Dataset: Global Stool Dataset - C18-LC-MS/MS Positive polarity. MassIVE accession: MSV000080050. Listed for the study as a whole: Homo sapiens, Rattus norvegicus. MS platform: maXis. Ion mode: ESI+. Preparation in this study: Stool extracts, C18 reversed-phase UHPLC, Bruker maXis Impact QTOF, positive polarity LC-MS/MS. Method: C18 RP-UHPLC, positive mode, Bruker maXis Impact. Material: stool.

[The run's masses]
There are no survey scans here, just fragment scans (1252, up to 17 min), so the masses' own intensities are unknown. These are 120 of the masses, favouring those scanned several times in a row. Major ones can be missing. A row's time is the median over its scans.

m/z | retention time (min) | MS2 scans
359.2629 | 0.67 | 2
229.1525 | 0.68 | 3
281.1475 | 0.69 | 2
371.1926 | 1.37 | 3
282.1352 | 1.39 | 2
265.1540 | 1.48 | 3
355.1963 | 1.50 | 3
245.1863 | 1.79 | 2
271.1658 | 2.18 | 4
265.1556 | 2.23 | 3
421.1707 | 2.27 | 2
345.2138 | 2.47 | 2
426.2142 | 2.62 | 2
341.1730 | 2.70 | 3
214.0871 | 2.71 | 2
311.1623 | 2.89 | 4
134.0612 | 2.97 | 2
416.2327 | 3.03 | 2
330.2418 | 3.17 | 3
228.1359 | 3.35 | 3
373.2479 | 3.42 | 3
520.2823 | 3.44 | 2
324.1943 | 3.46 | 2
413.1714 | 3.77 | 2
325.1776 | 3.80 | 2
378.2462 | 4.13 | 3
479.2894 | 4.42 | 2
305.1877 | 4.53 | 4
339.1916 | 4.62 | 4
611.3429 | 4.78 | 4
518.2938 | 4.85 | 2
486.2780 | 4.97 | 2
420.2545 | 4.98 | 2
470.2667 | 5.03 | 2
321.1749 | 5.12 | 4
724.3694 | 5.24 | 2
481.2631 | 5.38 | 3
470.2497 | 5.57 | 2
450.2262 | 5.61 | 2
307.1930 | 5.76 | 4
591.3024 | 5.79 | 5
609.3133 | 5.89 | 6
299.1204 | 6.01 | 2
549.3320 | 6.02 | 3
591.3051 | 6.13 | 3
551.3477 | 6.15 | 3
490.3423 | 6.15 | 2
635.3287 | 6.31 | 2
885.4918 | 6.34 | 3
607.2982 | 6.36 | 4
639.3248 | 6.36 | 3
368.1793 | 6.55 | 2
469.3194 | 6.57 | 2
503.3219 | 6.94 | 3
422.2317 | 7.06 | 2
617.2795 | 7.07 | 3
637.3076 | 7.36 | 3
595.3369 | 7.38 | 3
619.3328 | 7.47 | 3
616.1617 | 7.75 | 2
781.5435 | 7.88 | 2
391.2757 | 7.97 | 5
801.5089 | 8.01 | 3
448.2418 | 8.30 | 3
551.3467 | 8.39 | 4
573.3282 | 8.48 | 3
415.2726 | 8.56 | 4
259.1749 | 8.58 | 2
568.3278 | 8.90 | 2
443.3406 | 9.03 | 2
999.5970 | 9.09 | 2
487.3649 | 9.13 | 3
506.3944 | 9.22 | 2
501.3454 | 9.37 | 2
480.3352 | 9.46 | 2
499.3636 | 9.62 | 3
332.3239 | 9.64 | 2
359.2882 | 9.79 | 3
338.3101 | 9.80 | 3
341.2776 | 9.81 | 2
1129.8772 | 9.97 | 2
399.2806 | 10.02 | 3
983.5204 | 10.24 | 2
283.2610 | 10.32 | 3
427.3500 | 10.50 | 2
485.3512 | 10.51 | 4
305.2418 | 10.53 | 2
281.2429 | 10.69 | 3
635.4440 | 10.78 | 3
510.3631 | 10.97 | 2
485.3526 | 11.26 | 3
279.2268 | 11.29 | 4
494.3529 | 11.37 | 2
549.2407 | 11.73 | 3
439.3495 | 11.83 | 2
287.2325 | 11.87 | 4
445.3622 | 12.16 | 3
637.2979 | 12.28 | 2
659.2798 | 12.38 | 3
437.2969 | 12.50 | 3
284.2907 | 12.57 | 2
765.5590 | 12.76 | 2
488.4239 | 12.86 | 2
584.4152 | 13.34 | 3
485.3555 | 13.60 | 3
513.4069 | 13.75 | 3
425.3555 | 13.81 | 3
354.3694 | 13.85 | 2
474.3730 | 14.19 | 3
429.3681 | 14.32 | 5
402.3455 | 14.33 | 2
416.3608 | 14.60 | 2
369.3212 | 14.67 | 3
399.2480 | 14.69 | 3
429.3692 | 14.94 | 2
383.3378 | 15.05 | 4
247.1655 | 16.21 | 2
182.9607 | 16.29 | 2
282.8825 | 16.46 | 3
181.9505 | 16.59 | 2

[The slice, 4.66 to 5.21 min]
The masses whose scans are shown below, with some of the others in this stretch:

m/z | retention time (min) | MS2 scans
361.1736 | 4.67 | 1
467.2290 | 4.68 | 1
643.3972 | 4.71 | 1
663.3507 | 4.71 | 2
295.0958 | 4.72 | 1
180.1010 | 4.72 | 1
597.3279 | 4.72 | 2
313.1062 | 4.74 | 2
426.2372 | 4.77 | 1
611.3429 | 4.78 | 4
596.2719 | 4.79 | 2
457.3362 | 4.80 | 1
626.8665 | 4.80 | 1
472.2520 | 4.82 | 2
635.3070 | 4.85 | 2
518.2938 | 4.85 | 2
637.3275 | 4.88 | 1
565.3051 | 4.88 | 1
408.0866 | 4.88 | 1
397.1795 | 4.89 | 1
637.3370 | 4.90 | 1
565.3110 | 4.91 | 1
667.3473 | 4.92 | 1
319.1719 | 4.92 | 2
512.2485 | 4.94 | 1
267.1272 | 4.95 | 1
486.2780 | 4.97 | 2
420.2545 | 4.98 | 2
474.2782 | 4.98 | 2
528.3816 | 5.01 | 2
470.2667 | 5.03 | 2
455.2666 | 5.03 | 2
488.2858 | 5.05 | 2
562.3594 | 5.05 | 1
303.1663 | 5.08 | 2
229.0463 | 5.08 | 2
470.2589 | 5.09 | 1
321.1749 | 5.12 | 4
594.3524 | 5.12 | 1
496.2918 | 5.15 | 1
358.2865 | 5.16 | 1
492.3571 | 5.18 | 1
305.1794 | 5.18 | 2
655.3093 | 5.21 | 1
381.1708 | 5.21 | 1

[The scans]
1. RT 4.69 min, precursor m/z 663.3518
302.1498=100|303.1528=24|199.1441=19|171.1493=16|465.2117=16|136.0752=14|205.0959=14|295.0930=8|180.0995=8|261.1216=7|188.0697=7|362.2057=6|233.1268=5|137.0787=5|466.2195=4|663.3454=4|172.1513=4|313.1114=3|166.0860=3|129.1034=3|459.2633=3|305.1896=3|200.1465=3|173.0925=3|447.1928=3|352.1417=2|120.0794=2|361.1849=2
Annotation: [M+H]+ of C35H46N6O7; probably Tynorphin, CC(C)C(N)C(=O)NC(C(=O)NC(Cc1ccc(O)cc1)C(=O)N1CCCC1C(=O)NC(Cc1c[nH]c2ccccc12)C(=O)O)C(C)C or a near isomer. Confidence 0.74.
Annotated peaks: m/z 136.0752 C8H10NO+; m/z 171.1493 C9H19N2O+; m/z 188.0697 C11H10NO2+; m/z 199.1441 C10H19N2O2+; m/z 205.0959 C11H13N2O2+; m/z 233.1268 C13H17N2O2+; m/z 261.1216 C14H17N2O3+; m/z 302.1498 C16H20N3O3+; m/z 362.2057 C19H28N3O4+; m/z 663.3454 precursor

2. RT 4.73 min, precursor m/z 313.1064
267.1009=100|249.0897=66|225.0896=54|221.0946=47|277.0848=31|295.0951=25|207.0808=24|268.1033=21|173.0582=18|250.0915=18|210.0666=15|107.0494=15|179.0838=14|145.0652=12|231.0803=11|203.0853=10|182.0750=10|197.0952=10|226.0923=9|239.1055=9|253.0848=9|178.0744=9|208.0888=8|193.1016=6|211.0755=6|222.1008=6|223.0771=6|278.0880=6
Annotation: C18H17O5+; most likely C18H16O5 as [M+H]+. No structure assigned. Confidence 0.89.
Annotated peaks: m/z 107.0494 C7H7O+; m/z 145.0652 C10H9O+; m/z 173.0582 C11H9O2+; m/z 179.0838 C14H11+; m/z 193.1016 C15H13+; m/z 197.0952 C14H13O+; m/z 203.0853 C16H11+; m/z 207.0808 C15H11O+; m/z 211.0755 C14H11O2+; m/z 221.0946 C16H13O+ (C2H4O4 lost); m/z 225.0896 C15H13O2+ (C3H4O3 lost); m/z 231.0803 C17H11O+; m/z 239.1055 C16H15O2+ (C2H2O3 lost); m/z 249.0897 C17H13O2+ (CH2O2 + H2O lost); m/z 253.0848 C16H13O3+ (C2H4O2 lost); m/z 267.1009 C17H15O3+ (CH2O2 lost); m/z 277.0848 C18H13O3+ (2 H2O lost); m/z 295.0951 C18H15O4+ (H2O lost)

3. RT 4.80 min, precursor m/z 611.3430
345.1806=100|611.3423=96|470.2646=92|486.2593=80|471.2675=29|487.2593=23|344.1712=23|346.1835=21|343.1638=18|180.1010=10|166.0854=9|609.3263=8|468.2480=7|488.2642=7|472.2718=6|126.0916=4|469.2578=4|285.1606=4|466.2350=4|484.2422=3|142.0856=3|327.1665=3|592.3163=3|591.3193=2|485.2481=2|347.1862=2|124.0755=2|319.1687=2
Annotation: Best ion formula, uncertain: C33H47N4O7+. Confidence 0.64.
Annotated peaks: m/z 126.0916 C7H12NO+; m/z 166.0854 C9H12NO2+; m/z 180.1010 C10H14NO2+; m/z 343.1638 C19H23N2O4+; m/z 344.1712 C16H26NO7+; m/z 345.1806 C19H25N2O4+; m/z 468.2480 C26H34N3O5+; m/z 487.2593 C30H35N2O4+; m/z 611.3423 precursor

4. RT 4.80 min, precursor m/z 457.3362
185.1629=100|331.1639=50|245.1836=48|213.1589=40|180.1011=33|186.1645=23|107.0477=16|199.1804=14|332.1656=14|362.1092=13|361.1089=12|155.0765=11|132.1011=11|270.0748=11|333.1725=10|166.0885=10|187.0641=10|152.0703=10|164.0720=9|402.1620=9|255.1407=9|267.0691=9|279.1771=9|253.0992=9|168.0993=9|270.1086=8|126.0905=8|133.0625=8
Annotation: C23H45N4O5+; most likely C23H44N4O5 as [M+H]+. No structure assigned. This scan alone may not settle the call. Confidence 0.78.
Annotated peaks: m/z 126.0905 C7H12NO+; m/z 132.1011 C6H14NO2+; m/z 152.0703 C8H10NO2+; m/z 180.1011 C10H14NO2+; m/z 185.1629 C10H21N2O+; m/z 199.1804 C11H23N2O+; m/z 213.1589 C11H21N2O2+; m/z 245.1836 C12H25N2O3+

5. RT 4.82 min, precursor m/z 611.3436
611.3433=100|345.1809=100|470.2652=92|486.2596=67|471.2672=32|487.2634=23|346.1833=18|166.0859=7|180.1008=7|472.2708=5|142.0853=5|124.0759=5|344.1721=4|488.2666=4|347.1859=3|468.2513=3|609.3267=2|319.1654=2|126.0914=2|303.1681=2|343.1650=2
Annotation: Best ion formula, uncertain: C33H47N4O7+. Confidence 0.64.
Annotated peaks: m/z 124.0759 C7H10NO+; m/z 142.0853 C7H12NO2+; m/z 166.0859 C9H12NO2+; m/z 180.1008 C10H14NO2+; m/z 345.1809 C19H25N2O4+; m/z 611.3433 precursor

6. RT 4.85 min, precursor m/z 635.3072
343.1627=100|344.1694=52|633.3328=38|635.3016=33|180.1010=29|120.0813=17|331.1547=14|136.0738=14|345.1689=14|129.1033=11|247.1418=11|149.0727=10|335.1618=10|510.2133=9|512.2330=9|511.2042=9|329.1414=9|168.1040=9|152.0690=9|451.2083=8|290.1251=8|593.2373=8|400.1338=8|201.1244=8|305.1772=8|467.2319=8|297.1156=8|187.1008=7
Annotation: Best ion formula, uncertain: C34H43N4O8+. This spectrum alone may not be enough to confirm it. Confidence 0.55.
Annotated peaks: m/z 120.0813 C8H10N+; m/z 129.1033 C6H13N2O+; m/z 180.1010 C10H14NO2+; m/z 201.1244 C9H17N2O3+; m/z 247.1418 C14H19N2O2+; m/z 329.1414 C20H17N4O+; m/z 344.1694 C16H26NO7+; m/z 467.2319 C30H31N2O3+; m/z 510.2133 C28H32NO8+; m/z 511.2042 C27H31N2O8+; m/z 635.3016 precursor

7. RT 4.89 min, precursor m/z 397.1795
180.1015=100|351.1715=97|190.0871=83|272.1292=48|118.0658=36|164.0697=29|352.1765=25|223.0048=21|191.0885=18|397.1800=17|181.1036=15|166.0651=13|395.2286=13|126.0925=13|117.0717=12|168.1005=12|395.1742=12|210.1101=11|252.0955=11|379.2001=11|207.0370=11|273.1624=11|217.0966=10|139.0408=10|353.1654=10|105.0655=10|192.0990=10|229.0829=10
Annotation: Best ion formula, uncertain: C19H29N2O5S+. Confidence 0.59.
Annotated peaks: m/z 105.0655 C3H9N2O2+; m/z 117.0717 C6H13S+; m/z 118.0658 C8H8N+; m/z 164.0697 C9H10NO2+; m/z 166.0651 C12H8N+; m/z 168.1005 C9H14NO2+; m/z 180.1015 C10H14NO2+; m/z 190.0871 C11H12NO2+; m/z 210.1101 C11H16NO3+; m/z 217.0966 C12H13N2O2+; m/z 223.0048 C10H7O4S+; m/z 273.1624 C13H25N2O2S+; m/z 351.1715 C18H27N2O3S+ (CH2O2 lost)

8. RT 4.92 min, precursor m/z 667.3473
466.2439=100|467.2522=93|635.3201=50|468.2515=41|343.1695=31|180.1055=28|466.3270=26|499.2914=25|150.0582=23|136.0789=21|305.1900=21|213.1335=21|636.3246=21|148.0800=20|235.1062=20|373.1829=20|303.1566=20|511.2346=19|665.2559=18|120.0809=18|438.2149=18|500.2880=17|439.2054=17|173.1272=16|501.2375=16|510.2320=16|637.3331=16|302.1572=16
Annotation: Mass differences fit CH2O to 637.3331, CH4O to 635.3201. Small ions: 120.0809 C8H10N+. Possible markers: 120.0809 (phenylalanine immonium).

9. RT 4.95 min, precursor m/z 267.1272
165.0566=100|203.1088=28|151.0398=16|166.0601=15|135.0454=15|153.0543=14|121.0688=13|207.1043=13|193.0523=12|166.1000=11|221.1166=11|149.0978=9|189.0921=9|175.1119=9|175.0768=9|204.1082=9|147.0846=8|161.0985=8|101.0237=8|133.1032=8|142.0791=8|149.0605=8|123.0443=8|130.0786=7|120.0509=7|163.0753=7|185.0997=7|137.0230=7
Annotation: Mass differences fit C2H4O2 to 207.1043, C6H10O4 to 121.0688.

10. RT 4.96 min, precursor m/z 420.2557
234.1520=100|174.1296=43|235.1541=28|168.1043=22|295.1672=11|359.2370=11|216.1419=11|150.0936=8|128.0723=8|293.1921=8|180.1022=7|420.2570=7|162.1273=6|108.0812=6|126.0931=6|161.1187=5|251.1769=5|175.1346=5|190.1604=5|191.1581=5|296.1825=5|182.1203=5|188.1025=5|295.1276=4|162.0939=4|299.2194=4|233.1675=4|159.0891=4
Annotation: Small ions: 162.1273 C11H16N+, 108.0812 C7H10N+.

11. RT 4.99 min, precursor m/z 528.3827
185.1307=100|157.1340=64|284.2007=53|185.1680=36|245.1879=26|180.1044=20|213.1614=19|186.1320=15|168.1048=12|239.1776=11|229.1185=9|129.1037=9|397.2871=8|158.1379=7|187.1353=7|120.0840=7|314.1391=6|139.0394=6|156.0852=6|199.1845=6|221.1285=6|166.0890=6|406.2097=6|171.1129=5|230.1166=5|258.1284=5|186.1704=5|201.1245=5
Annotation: Small ions: 157.1340 C8H17N2O+.

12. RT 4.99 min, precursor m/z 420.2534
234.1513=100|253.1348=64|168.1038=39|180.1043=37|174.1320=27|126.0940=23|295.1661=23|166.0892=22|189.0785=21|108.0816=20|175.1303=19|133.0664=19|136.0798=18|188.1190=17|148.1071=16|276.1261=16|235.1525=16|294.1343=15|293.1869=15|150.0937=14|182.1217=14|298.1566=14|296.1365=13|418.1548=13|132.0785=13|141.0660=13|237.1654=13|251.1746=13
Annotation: Small ions: 148.1071 C5H14N3O2+, 108.0816 C7H10N+.

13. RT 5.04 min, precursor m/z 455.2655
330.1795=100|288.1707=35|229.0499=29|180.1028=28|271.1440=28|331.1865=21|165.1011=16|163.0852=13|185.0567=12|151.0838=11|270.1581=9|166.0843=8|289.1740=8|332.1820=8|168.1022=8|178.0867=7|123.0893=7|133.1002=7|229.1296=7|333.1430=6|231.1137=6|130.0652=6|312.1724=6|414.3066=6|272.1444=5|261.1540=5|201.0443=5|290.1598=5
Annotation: Candidate ion formulas, none certain: C25H35N4O4+, score 0.12. Small ions: 130.0652 C9H8N+.

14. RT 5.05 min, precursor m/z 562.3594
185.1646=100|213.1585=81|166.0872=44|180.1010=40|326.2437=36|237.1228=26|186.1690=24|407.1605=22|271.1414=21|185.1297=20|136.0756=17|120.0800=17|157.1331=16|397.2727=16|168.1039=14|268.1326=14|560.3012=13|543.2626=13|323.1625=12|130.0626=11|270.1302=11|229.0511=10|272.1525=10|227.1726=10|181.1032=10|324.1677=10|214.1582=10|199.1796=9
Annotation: Best ion formula, uncertain: C29H48N5O6+. Confidence 0.57.
Annotated peaks: m/z 120.0800 C8H10N+; m/z 136.0756 C8H10NO+; m/z 157.1331 C8H17N2O+; m/z 166.0872 C9H12NO2+; m/z 180.1010 C10H14NO2+; m/z 185.1646 C10H21N2O+; m/z 199.1796 C11H23N2O+; m/z 213.1585 C11H21N2O2+; m/z 214.1582 C15H20N+; m/z 237.1228 C12H17N2O3+; m/z 268.1326 C17H18NO2+; m/z 324.1677 C14H22N5O4+; m/z 326.2437 C17H32N3O3+; m/z 397.2727 C26H37O3+
Candidates for C29H47N5O6 [M+H]+, with the chance of each: CCC(C)C(NC(=O)C(C)NC(=O)C(N)Cc1ccccc1)C(=O)NC(CC(C)C)C(=O)NC(C(=O)O)C(C)C (0.07); CCC(C)C(NC(=O)C(C)NC(=O)C(CC(C)C)NC(=O)C(N)C(C)C)C(=O)NC(Cc1ccccc1)C(=O)O (in silico) (0.05); CCC(C)C(NC(=O)C(C)N)C(=O)NC(CC(C)C)C(=O)NC(C(=O)NC(Cc1ccccc1)C(=O)O)C(C)C (in silico) (0.03); not listed (0.85)

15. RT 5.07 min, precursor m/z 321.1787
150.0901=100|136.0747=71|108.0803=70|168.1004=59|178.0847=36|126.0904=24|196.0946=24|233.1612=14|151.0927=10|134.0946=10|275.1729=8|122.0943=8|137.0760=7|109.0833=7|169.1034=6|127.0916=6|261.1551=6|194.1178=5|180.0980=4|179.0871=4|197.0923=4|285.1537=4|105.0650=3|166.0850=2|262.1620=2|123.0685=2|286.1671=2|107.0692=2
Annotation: C17H25N2O4+; most likely C17H24N2O4 as [M+H]+. No structure assigned. Confidence 0.89.
Annotated peaks: m/z 108.0803 C7H10N+; m/z 126.0904 C7H12NO+; m/z 136.0747 C8H10NO+; m/z 150.0901 C9H12NO+; m/z 168.1004 C9H14NO2+; m/z 178.0847 C10H12NO2+; m/z 194.1178 C11H16NO2+; m/z 197.0923 C9H13N2O3+; m/z 275.1729 C16H23N2O2+ (CH2O2 lost)

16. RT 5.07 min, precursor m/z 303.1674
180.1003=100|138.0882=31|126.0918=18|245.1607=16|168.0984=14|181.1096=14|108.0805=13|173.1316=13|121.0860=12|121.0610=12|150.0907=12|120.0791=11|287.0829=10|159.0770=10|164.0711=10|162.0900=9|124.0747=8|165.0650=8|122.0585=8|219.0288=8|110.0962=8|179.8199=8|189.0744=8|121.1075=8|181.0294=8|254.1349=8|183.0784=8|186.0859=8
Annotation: Best ion formula, uncertain: C17H23N2O3+. This scan alone may not settle the call. Confidence 0.77.
Annotated peaks: m/z 108.0805 C7H10N+; m/z 110.0962 C7H12N+; m/z 120.0791 C8H10N+; m/z 121.0610 C3H9N2O3+; m/z 121.0860 C5H13O3+; m/z 122.0585 C7H8NO+; m/z 124.0747 C7H10NO+; m/z 126.0918 C7H12NO+; m/z 150.0907 C9H12NO+; m/z 159.0770 C6H11N2O3+; m/z 162.0900 C10H12NO+; m/z 164.0711 C9H10NO2+; m/z 165.0650 C8H9N2O2+; m/z 173.1316 C13H17+; m/z 180.1003 C10H14NO2+; m/z 183.0784 C13H11O+

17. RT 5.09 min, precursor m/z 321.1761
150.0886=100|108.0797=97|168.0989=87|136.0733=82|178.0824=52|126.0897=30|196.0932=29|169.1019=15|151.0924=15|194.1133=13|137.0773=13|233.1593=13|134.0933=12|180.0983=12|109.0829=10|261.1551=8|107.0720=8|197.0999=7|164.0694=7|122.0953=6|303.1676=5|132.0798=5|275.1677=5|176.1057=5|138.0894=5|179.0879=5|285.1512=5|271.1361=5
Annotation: Candidate ion formulas, none certain: C12H25N4O6+, score 0.22.

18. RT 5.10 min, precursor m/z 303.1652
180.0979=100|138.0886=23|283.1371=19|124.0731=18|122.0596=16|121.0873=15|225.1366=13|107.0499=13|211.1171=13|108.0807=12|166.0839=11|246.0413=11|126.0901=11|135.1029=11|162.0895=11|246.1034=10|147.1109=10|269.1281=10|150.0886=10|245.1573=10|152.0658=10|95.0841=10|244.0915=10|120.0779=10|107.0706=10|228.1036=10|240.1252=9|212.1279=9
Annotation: Candidate ion formulas, none certain: C12H23N4O5+, score 0.13. Small ions: 108.0807 C7H10N+.

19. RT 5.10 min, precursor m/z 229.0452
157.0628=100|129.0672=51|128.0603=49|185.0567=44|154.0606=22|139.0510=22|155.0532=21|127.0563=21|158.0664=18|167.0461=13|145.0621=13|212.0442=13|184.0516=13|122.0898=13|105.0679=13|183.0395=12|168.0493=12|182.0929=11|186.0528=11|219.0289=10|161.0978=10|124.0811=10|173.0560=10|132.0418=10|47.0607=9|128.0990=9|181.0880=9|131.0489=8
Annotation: Mass differences fit CH2O2 to 183.0395.

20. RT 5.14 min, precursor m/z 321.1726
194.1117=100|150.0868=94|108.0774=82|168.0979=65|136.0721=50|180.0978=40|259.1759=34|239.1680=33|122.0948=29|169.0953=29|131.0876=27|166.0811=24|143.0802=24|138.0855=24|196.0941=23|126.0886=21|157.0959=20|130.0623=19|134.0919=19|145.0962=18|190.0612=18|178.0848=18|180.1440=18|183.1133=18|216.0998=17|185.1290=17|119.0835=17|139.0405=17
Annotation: Unknown.

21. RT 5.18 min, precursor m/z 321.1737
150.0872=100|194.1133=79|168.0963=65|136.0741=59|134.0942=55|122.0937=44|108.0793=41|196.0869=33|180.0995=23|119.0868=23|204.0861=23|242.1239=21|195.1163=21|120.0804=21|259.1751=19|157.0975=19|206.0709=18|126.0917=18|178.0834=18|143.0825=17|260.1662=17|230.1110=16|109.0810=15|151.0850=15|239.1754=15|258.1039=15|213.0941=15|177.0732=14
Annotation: Mass differences fit C3H9NO2 to 230.1110. Small ions: 120.0804 C8H10N+. Possible markers: 120.0804 (phenylalanine immonium).

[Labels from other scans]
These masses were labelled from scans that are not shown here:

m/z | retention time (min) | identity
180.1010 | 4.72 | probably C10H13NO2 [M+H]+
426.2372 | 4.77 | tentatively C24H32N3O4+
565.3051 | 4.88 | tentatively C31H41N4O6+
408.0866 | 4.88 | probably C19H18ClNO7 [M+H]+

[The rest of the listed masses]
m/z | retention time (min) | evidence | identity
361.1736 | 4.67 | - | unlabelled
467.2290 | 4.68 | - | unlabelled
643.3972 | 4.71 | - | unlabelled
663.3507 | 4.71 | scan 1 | likely Tynorphin or an isomer, C35H46N6O7 [M+H]+
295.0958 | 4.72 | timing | probably [M+H-H2O]+ of the molecule that gives 313.1062 (C18H16O5)
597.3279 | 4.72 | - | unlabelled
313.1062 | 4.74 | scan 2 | probably C18H16O5 [M+H]+
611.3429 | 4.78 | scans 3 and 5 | tentatively C33H47N4O7+
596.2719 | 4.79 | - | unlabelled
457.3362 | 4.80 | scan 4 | probably C23H44N4O5 [M+H]+
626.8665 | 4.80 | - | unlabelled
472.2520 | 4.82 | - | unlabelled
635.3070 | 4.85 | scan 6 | tentatively C34H43N4O8+
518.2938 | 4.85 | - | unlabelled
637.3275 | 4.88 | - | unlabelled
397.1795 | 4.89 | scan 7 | tentatively C19H29N2O5S+
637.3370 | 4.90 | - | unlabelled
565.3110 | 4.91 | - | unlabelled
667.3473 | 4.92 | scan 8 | unlabelled
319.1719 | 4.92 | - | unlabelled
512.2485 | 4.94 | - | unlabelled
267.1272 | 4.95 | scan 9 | unlabelled
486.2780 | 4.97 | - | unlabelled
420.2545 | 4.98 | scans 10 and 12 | unlabelled
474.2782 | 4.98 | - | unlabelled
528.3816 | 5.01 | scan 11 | unlabelled
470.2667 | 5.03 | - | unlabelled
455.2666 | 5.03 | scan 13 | unlabelled
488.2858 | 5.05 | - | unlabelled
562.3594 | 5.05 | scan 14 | tentatively C29H48N5O6+
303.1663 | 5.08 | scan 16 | tentatively C17H23N2O3+
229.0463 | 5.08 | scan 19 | unlabelled
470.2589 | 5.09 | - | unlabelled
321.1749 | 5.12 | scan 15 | probably C17H24N2O4 [M+H]+
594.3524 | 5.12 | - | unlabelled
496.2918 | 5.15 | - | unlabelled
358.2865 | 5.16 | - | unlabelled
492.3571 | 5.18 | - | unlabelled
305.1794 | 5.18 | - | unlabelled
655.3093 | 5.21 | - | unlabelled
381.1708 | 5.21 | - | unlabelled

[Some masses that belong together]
- At 4.74 min, 2 masses probably come from one molecule, C18H16O5: 313.1062 [M+H]+ and 295.0958 [M+H-H2O]+.